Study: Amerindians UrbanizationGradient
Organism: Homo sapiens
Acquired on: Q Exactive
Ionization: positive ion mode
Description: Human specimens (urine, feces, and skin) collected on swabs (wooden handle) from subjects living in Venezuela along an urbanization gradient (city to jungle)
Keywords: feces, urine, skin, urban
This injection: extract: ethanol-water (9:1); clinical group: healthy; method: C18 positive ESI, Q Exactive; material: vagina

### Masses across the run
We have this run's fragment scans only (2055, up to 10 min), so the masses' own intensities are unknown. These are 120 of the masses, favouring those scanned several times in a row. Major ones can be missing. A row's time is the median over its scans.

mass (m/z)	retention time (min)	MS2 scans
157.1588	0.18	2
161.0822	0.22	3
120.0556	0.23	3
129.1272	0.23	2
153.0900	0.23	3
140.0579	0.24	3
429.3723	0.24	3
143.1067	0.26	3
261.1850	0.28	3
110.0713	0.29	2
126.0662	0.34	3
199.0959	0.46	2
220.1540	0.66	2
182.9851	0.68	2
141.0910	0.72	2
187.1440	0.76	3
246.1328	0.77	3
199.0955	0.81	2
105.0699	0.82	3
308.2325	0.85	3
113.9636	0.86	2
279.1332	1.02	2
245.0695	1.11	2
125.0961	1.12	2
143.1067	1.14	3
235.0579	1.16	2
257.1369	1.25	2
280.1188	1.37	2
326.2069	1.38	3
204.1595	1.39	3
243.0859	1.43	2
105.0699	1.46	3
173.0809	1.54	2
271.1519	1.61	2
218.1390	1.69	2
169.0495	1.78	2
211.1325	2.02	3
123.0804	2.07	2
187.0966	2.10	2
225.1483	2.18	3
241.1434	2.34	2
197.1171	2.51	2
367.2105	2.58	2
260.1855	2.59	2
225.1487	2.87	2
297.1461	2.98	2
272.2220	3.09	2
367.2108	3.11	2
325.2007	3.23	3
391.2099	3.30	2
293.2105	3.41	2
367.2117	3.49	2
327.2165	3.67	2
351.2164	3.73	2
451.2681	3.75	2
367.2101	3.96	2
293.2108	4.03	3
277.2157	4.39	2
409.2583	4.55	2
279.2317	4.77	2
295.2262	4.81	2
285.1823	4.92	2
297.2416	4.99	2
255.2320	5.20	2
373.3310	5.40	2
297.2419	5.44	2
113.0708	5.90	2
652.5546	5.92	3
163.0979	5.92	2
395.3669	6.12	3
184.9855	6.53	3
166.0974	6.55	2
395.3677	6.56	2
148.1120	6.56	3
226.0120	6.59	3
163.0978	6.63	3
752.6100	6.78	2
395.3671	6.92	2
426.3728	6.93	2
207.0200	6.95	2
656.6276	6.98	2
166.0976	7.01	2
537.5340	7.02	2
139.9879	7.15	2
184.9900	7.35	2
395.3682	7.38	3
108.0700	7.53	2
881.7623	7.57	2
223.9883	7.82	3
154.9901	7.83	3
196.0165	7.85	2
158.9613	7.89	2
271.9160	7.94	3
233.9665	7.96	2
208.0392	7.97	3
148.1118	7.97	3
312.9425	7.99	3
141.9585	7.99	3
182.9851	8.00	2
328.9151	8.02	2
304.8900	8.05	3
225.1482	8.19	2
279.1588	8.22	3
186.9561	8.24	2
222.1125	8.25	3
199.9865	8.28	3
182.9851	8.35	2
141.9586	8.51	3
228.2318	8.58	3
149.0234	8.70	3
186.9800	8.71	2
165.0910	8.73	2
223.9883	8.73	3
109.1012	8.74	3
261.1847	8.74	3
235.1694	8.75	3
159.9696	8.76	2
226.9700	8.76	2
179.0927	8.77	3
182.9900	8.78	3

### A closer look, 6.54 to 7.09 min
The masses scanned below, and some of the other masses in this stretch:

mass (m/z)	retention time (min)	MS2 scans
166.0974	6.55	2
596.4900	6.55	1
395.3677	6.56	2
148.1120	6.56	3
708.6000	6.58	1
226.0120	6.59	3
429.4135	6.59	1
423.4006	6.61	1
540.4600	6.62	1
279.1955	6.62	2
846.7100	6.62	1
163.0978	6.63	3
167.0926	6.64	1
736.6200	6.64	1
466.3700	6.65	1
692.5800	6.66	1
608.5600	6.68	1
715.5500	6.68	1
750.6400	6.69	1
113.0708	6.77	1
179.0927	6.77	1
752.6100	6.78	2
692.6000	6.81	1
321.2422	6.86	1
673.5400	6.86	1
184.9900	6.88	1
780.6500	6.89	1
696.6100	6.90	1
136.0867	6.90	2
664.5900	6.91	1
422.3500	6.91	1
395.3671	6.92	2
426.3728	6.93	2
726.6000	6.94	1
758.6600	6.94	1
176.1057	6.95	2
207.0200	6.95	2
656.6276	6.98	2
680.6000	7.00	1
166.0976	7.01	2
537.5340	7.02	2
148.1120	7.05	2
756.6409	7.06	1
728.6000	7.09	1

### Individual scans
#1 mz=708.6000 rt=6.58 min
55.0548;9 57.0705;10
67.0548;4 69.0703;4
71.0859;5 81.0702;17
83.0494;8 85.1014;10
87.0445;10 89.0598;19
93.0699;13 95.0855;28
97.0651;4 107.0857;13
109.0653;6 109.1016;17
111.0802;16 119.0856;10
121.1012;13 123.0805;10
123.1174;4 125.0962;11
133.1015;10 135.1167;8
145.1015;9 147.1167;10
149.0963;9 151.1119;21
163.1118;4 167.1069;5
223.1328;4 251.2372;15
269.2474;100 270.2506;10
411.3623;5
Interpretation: Candidate ion formulas, none certain: C39H82NO9+ 0.18. Small ions: 147.1167 C11H15+, 145.1015 C11H13+, 135.1167 C10H15+, 119.0856 C9H11+, 109.1016 C8H13+, 109.0653 C7H9O+, 107.0857 C8H11+, 95.0855 C7H11+, 93.0699 C7H9+, 89.0598 C4H9O2+, 87.0445 C4H7O2+, 85.1014 C6H13+, 83.0494 C5H7O+, 81.0702 C6H9+, 71.0859 C5H11+, 57.0705 C4H9+, 55.0548 C4H7+.

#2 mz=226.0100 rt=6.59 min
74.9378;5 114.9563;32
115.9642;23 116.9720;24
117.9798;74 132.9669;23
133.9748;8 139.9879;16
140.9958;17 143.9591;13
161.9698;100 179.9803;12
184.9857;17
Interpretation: Reads as inorganic or metal-containing ion.

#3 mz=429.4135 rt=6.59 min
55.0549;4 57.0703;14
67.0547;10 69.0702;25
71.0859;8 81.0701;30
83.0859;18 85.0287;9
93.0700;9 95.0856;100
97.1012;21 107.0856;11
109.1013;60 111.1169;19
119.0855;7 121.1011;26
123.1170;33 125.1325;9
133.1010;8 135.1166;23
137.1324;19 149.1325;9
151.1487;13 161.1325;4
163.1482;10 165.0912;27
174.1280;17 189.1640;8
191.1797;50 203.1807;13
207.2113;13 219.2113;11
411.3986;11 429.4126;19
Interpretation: Small ions: 174.1280 C12H16N+, 163.1482 C12H19+, 151.1487 C11H19+, 149.1325 C11H17+, 137.1324 C10H17+, 135.1166 C10H15+, 125.1325 C9H17+, 123.1170 C9H15+, 119.0855 C9H11+, 111.1169 C8H15+, 109.1013 C8H13+, 107.0856 C8H11+, 97.1012 C7H13+, 95.0856 C7H11+, 93.0700 C7H9+, 85.0287 C4H5O2+, 83.0859 C6H11+, 81.0701 C6H9+, 71.0859 C5H11+, 69.0702 C5H9+, 67.0547 C5H7+, 57.0703 C4H9+.

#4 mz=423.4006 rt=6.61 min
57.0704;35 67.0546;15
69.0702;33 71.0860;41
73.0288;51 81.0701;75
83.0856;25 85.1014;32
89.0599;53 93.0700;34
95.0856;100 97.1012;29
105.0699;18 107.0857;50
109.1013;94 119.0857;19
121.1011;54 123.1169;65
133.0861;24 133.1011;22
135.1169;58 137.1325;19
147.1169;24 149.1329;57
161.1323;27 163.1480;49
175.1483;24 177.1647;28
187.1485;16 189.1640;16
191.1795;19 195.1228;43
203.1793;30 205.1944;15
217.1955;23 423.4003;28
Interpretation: Tentative composition C31H51+. A better scan would help confirm this.
Fragment ions:
57.0704: C4H9+
67.0546: C5H7+
69.0702: C5H9+
71.0860: C5H11+
81.0701: C6H9+
83.0856: C6H11+
85.1014: C6H13+
93.0700: C7H9+
95.0856: C7H11+
97.1012: C7H13+
105.0699: C8H9+
107.0857: C8H11+
109.1013: C8H13+
119.0857: C9H11+
123.1169: C9H15+
135.1169: C10H15+
137.1325: C10H17+
147.1169: C11H15+
149.1329: C11H17+
161.1323: C12H17+
163.1480: C12H19+
175.1483: C13H19+
177.1647: C13H21+
187.1485: C14H19+
189.1640: C14H21+
191.1795: C14H23+
203.1793: C15H23+
205.1944: C15H25+
217.1955: C16H25+
423.4003: C31H51+ precursor

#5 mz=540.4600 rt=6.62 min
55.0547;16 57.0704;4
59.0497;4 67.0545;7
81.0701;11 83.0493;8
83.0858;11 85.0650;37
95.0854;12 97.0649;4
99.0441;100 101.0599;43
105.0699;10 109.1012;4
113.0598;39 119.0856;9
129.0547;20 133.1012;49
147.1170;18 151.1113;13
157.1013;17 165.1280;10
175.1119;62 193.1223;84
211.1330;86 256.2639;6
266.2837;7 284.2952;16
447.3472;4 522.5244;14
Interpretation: Tentative composition C32H62NO5+.
Fragment ions:
55.0547: C4H7+
57.0704: C4H9+
59.0497: C3H7O+
67.0545: C5H7+
81.0701: C6H9+
83.0493: C5H7O+
83.0858: C6H11+
85.0650: C5H9O+
95.0854: C7H11+
97.0649: C6H9O+
99.0441: C5H7O2+
101.0599: C5H9O2+
105.0699: C8H9+
109.1012: C8H13+
113.0598: C6H9O2+
119.0856: C9H11+
129.0547: C6H9O3+
147.1170: C11H15+
151.1113: C10H15O+
157.1013: C12H13+
165.1280: C11H17O+
175.1119: C12H15O+
193.1223: C12H17O2+
211.1330: C12H19O3+
256.2639: C16H34NO+
266.2837: C18H36N+
284.2952: C18H38NO+

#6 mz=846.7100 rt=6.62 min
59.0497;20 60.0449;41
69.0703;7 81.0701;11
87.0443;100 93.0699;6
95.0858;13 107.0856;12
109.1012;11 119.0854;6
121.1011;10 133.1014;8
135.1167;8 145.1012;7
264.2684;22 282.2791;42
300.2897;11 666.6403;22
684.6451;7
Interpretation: Small ions: 145.1012 C11H13+, 135.1167 C10H15+, 119.0854 C9H11+, 109.1012 C8H13+, 107.0856 C8H11+, 95.0858 C7H11+, 93.0699 C7H9+, 87.0443 C4H7O2+, 81.0701 C6H9+, 69.0703 C5H9+, 60.0449 C2H6NO+, 59.0497 C3H7O+.

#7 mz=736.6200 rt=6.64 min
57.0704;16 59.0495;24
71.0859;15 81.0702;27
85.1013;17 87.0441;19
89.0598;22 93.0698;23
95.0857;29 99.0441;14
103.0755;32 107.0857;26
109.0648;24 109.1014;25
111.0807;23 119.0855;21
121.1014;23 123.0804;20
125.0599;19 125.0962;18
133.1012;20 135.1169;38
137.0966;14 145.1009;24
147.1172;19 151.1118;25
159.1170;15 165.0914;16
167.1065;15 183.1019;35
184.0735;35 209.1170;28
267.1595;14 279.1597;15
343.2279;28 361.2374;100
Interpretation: Candidate ion formulas, none certain: C41H87NO7P+ 0.21. Small ions: 159.1170 C12H15+, 147.1172 C11H15+, 145.1009 C11H13+, 137.0966 C9H13O+, 135.1169 C10H15+, 119.0855 C9H11+, 111.0807 C7H11O+, 109.1014 C8H13+, 107.0857 C8H11+, 103.0755 C5H11O2+, 95.0857 C7H11+, 93.0698 C7H9+, 89.0598 C4H9O2+, 87.0441 C4H7O2+, 85.1013 C6H13+, 81.0702 C6H9+, 71.0859 C5H11+, 59.0495 C3H7O+, 57.0704 C4H9+.

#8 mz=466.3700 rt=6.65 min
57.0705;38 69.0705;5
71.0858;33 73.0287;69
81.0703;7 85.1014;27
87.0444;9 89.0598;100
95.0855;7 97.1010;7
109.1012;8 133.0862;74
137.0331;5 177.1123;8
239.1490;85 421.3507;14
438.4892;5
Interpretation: Losses from the precursor: CH3NO to 421.3507. Small ions: 109.1012 C8H13+, 97.1010 C7H13+, 95.0855 C7H11+, 89.0598 C4H9O2+, 87.0444 C4H7O2+, 85.1014 C6H13+, 81.0703 C6H9+, 73.0287 C3H5O2+, 71.0858 C5H11+, 57.0705 C4H9+.

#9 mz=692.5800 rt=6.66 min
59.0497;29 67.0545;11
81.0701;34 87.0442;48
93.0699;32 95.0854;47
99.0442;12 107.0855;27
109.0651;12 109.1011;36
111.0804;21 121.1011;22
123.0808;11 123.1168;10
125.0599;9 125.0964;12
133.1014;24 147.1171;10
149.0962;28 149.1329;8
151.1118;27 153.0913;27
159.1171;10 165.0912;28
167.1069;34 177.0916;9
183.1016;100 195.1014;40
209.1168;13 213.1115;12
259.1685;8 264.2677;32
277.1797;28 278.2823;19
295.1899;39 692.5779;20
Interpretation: Tentative composition C42H78NO6+. A better scan would help confirm this.
Fragment ions:
59.0497: C3H7O+
67.0545: C5H7+
81.0701: C6H9+
87.0442: C4H7O2+
93.0699: C7H9+
95.0854: C7H11+
99.0442: C5H7O2+
107.0855: C8H11+
109.0651: C7H9O+
109.1011: C8H13+
111.0804: C7H11O+
123.1168: C9H15+
125.0599: C7H9O2+
147.1171: C11H15+
149.0962: C10H13O+
149.1329: C11H17+
151.1118: C10H15O+
153.0913: C9H13O2+
159.1171: C12H15+
165.0912: C10H13O2+
167.1069: C10H15O2+
177.0916: C11H13O2+
183.1016: C10H15O3+
195.1014: C11H15O3+
209.1168: C12H17O3+
213.1115: C11H17O4+
259.1685: C17H23O2+
264.2677: C18H34N+
277.1797: C17H25O3+
295.1899: C17H27O4+
692.5779: C42H78NO6+ precursor

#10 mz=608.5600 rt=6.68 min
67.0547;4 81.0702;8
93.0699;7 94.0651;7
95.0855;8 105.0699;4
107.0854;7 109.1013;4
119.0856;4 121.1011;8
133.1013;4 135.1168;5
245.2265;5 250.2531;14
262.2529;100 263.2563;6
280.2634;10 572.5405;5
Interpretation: Tentatively the lipid Cer 38:2;O3 (C38H73NO4, [M+H]+).
Fragment ions:
67.0547: C5H7+
81.0702: C6H9+
93.0699: C7H9+
94.0651: C6H8N+
95.0855: C7H11+
105.0699: C8H9+
107.0854: C8H11+
109.1013: C8H13+
119.0856: C9H11+
135.1168: C10H15+
245.2265: C18H29+
250.2531: C17H32N+
262.2529: C18H32N+
280.2634: C18H34NO+
572.5405: C38H70NO2+

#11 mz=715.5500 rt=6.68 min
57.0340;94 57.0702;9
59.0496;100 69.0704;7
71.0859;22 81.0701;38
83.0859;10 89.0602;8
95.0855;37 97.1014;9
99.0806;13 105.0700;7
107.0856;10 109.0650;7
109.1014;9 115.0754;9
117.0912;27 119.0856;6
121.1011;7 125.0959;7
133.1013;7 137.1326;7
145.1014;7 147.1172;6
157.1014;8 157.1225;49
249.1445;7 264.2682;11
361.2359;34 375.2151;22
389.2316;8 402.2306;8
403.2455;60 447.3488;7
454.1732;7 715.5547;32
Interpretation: Small ions: 157.1014 C12H13+, 147.1172 C11H15+, 145.1014 C11H13+, 137.1326 C10H17+, 119.0856 C9H11+, 117.0912 C6H13O2+, 109.1014 C8H13+, 109.0650 C7H9O+, 107.0856 C8H11+, 105.0700 C8H9+, 97.1014 C7H13+, 95.0855 C7H11+, 89.0602 C4H9O2+, 83.0859 C6H11+, 81.0701 C6H9+, 71.0859 C5H11+, 69.0704 C5H9+, 59.0496 C3H7O+, 57.0702 C4H9+, 57.0340 C3H5O+.

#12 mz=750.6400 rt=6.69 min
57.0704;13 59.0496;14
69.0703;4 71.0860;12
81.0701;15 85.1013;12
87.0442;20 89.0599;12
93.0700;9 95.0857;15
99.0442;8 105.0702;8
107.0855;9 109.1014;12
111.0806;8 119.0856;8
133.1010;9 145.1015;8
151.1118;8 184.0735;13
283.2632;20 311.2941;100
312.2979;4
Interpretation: Candidate ion formulas, none certain: C49H84NO4+ 0.70. If right, neutral C49H80O4, [M+NH4]+. Assuming C49H84NO4+: fragments: 311.2941 C20H39O2+, 283.2632 C18H35O2+, 151.1118 C10H15O+, 145.1015 C11H13+, 119.0856 C9H11+, 111.0806 C7H11O+, 109.1014 C8H13+, 107.0855 C8H11+, 105.0702 C8H9+, 99.0442 C5H7O2+, 95.0857 C7H11+, 93.0700 C7H9+, 87.0442 C4H7O2+, 85.1013 C6H13+, 81.0701 C6H9+, 71.0860 C5H11+, 69.0703 C5H9+, 59.0496 C3H7O+, 57.0704 C4H9+.

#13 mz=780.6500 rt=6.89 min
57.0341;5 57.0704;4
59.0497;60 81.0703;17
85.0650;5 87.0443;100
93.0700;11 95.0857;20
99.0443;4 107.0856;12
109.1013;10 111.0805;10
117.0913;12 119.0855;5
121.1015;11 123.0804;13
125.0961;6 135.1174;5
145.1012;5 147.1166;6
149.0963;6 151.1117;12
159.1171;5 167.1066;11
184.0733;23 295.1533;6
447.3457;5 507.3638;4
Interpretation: Small ions: 147.1166 C11H15+, 117.0913 C6H13O2+, 109.1013 C8H13+, 107.0856 C8H11+, 95.0857 C7H11+, 93.0700 C7H9+, 87.0443 C4H7O2+, 81.0703 C6H9+, 59.0497 C3H7O+.

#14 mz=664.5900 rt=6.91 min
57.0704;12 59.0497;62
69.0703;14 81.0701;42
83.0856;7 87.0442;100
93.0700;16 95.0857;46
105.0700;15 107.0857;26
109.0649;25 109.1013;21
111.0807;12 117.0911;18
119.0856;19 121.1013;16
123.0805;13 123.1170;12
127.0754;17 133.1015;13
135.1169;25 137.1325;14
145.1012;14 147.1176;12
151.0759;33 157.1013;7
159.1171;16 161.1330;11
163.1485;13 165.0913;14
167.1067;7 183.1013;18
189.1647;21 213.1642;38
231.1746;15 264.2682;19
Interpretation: Candidate ion formulas, none certain: C41H78NO5+ 0.52. If right, neutral C41H74O5, [M+NH4]+. Assuming C41H78NO5+: fragments: 264.2682 C18H34N+, 231.1746 C16H23O+, 213.1642 C16H21+, 189.1647 C14H21+, 183.1013 C10H15O3+, 167.1067 C10H15O2+, 165.0913 C10H13O2+, 163.1485 C12H19+, 161.1330 C12H17+, 159.1171 C12H15+, 157.1013 C12H13+, 151.0759 C9H11O2+, 147.1176 C11H15+, 145.1012 C11H13+, 137.1325 C10H17+, 135.1169 C10H15+, 127.0754 C7H11O2+, 123.1170 C9H15+, 119.0856 C9H11+, 117.0911 C6H13O2+, 111.0807 C7H11O+, 109.1013 C8H13+, 109.0649 C7H9O+, 107.0857 C8H11+, 105.0700 C8H9+, 95.0857 C7H11+, 93.0700 C7H9+, 87.0442 C4H7O2+, 83.0856 C6H11+, 81.0701 C6H9+, 69.0703 C5H9+, 59.0497 C3H7O+, 57.0704 C4H9+.

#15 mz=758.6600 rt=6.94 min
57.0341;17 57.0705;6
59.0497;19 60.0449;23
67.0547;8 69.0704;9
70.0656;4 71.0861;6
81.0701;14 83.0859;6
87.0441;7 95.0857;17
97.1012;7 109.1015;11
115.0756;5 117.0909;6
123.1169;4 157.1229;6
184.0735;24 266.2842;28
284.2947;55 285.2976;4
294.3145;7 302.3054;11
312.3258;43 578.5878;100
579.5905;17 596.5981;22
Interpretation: Small ions: 157.1229 C9H17O2+, 109.1015 C8H13+, 97.1012 C7H13+, 95.0857 C7H11+, 87.0441 C4H7O2+, 83.0859 C6H11+, 81.0701 C6H9+, 71.0861 C5H11+, 69.0704 C5H9+, 67.0547 C5H7+, 60.0449 C2H6NO+, 59.0497 C3H7O+, 57.0705 C4H9+, 57.0341 C3H5O+.

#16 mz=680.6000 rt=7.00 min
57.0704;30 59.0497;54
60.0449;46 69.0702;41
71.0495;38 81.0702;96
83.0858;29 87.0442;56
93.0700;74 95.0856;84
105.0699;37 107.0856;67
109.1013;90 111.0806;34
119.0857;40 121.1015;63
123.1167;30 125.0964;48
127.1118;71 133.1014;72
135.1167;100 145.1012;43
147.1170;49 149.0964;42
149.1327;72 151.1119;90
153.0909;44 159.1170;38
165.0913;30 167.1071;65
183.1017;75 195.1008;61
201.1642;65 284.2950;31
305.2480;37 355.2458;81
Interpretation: Candidate ion formulas, none certain: C45H78NO3+ 0.45. Small ions: 159.1170 C12H15+, 149.1327 C11H17+, 149.0964 C10H13O+, 147.1170 C11H15+, 145.1012 C11H13+, 135.1167 C10H15+, 123.1167 C9H15+, 119.0857 C9H11+, 109.1013 C8H13+, 107.0856 C8H11+, 105.0699 C8H9+, 95.0856 C7H11+, 93.0700 C7H9+, 87.0442 C4H7O2+, 83.0858 C6H11+, 81.0702 C6H9+, 71.0495 C4H7O+, 69.0702 C5H9+, 60.0449 C2H6NO+, 59.0497 C3H7O+, 57.0704 C4H9+.

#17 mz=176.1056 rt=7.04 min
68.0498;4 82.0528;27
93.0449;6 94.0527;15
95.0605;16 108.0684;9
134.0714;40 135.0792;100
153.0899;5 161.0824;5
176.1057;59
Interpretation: No annotation.

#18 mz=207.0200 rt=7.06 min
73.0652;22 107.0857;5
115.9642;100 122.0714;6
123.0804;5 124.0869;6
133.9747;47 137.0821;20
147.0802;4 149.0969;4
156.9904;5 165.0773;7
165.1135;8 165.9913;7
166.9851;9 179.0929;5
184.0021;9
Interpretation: Unassigned.

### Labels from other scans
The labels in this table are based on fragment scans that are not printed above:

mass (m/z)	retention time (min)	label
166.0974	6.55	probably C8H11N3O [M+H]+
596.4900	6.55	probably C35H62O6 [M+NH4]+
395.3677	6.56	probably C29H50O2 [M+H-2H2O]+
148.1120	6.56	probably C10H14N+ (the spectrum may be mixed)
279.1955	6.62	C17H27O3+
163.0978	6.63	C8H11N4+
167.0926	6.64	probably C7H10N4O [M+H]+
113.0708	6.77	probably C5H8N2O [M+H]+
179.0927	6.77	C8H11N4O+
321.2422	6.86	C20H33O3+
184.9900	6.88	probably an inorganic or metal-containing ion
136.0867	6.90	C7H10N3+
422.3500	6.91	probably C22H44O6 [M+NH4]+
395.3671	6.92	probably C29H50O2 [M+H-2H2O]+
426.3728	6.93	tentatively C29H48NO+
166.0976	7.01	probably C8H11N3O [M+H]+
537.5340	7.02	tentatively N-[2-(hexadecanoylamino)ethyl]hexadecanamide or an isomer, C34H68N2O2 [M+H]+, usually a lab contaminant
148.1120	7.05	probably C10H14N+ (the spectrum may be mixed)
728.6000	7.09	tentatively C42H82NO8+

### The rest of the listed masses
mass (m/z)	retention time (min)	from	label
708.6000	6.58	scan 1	unassigned
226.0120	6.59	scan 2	probably an inorganic or metal-containing ion
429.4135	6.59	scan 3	unassigned
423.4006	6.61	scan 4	tentatively C31H51+
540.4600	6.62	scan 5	tentatively C32H62NO5+
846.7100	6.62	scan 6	unassigned
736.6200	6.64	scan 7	unassigned
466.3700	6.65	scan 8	unassigned
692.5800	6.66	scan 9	tentatively C42H78NO6+
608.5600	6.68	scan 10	tentatively Cer 38:2;O3, C38H73NO4 [M+H]+
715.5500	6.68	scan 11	unassigned
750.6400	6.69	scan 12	unassigned
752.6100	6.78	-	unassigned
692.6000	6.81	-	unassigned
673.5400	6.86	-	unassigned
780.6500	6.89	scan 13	unassigned
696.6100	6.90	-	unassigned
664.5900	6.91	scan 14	unassigned
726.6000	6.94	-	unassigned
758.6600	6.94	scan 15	unassigned
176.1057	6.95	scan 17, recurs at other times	unassigned (perhaps background, or a peak's tail)
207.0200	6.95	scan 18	unassigned
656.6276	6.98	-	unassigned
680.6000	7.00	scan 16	unassigned
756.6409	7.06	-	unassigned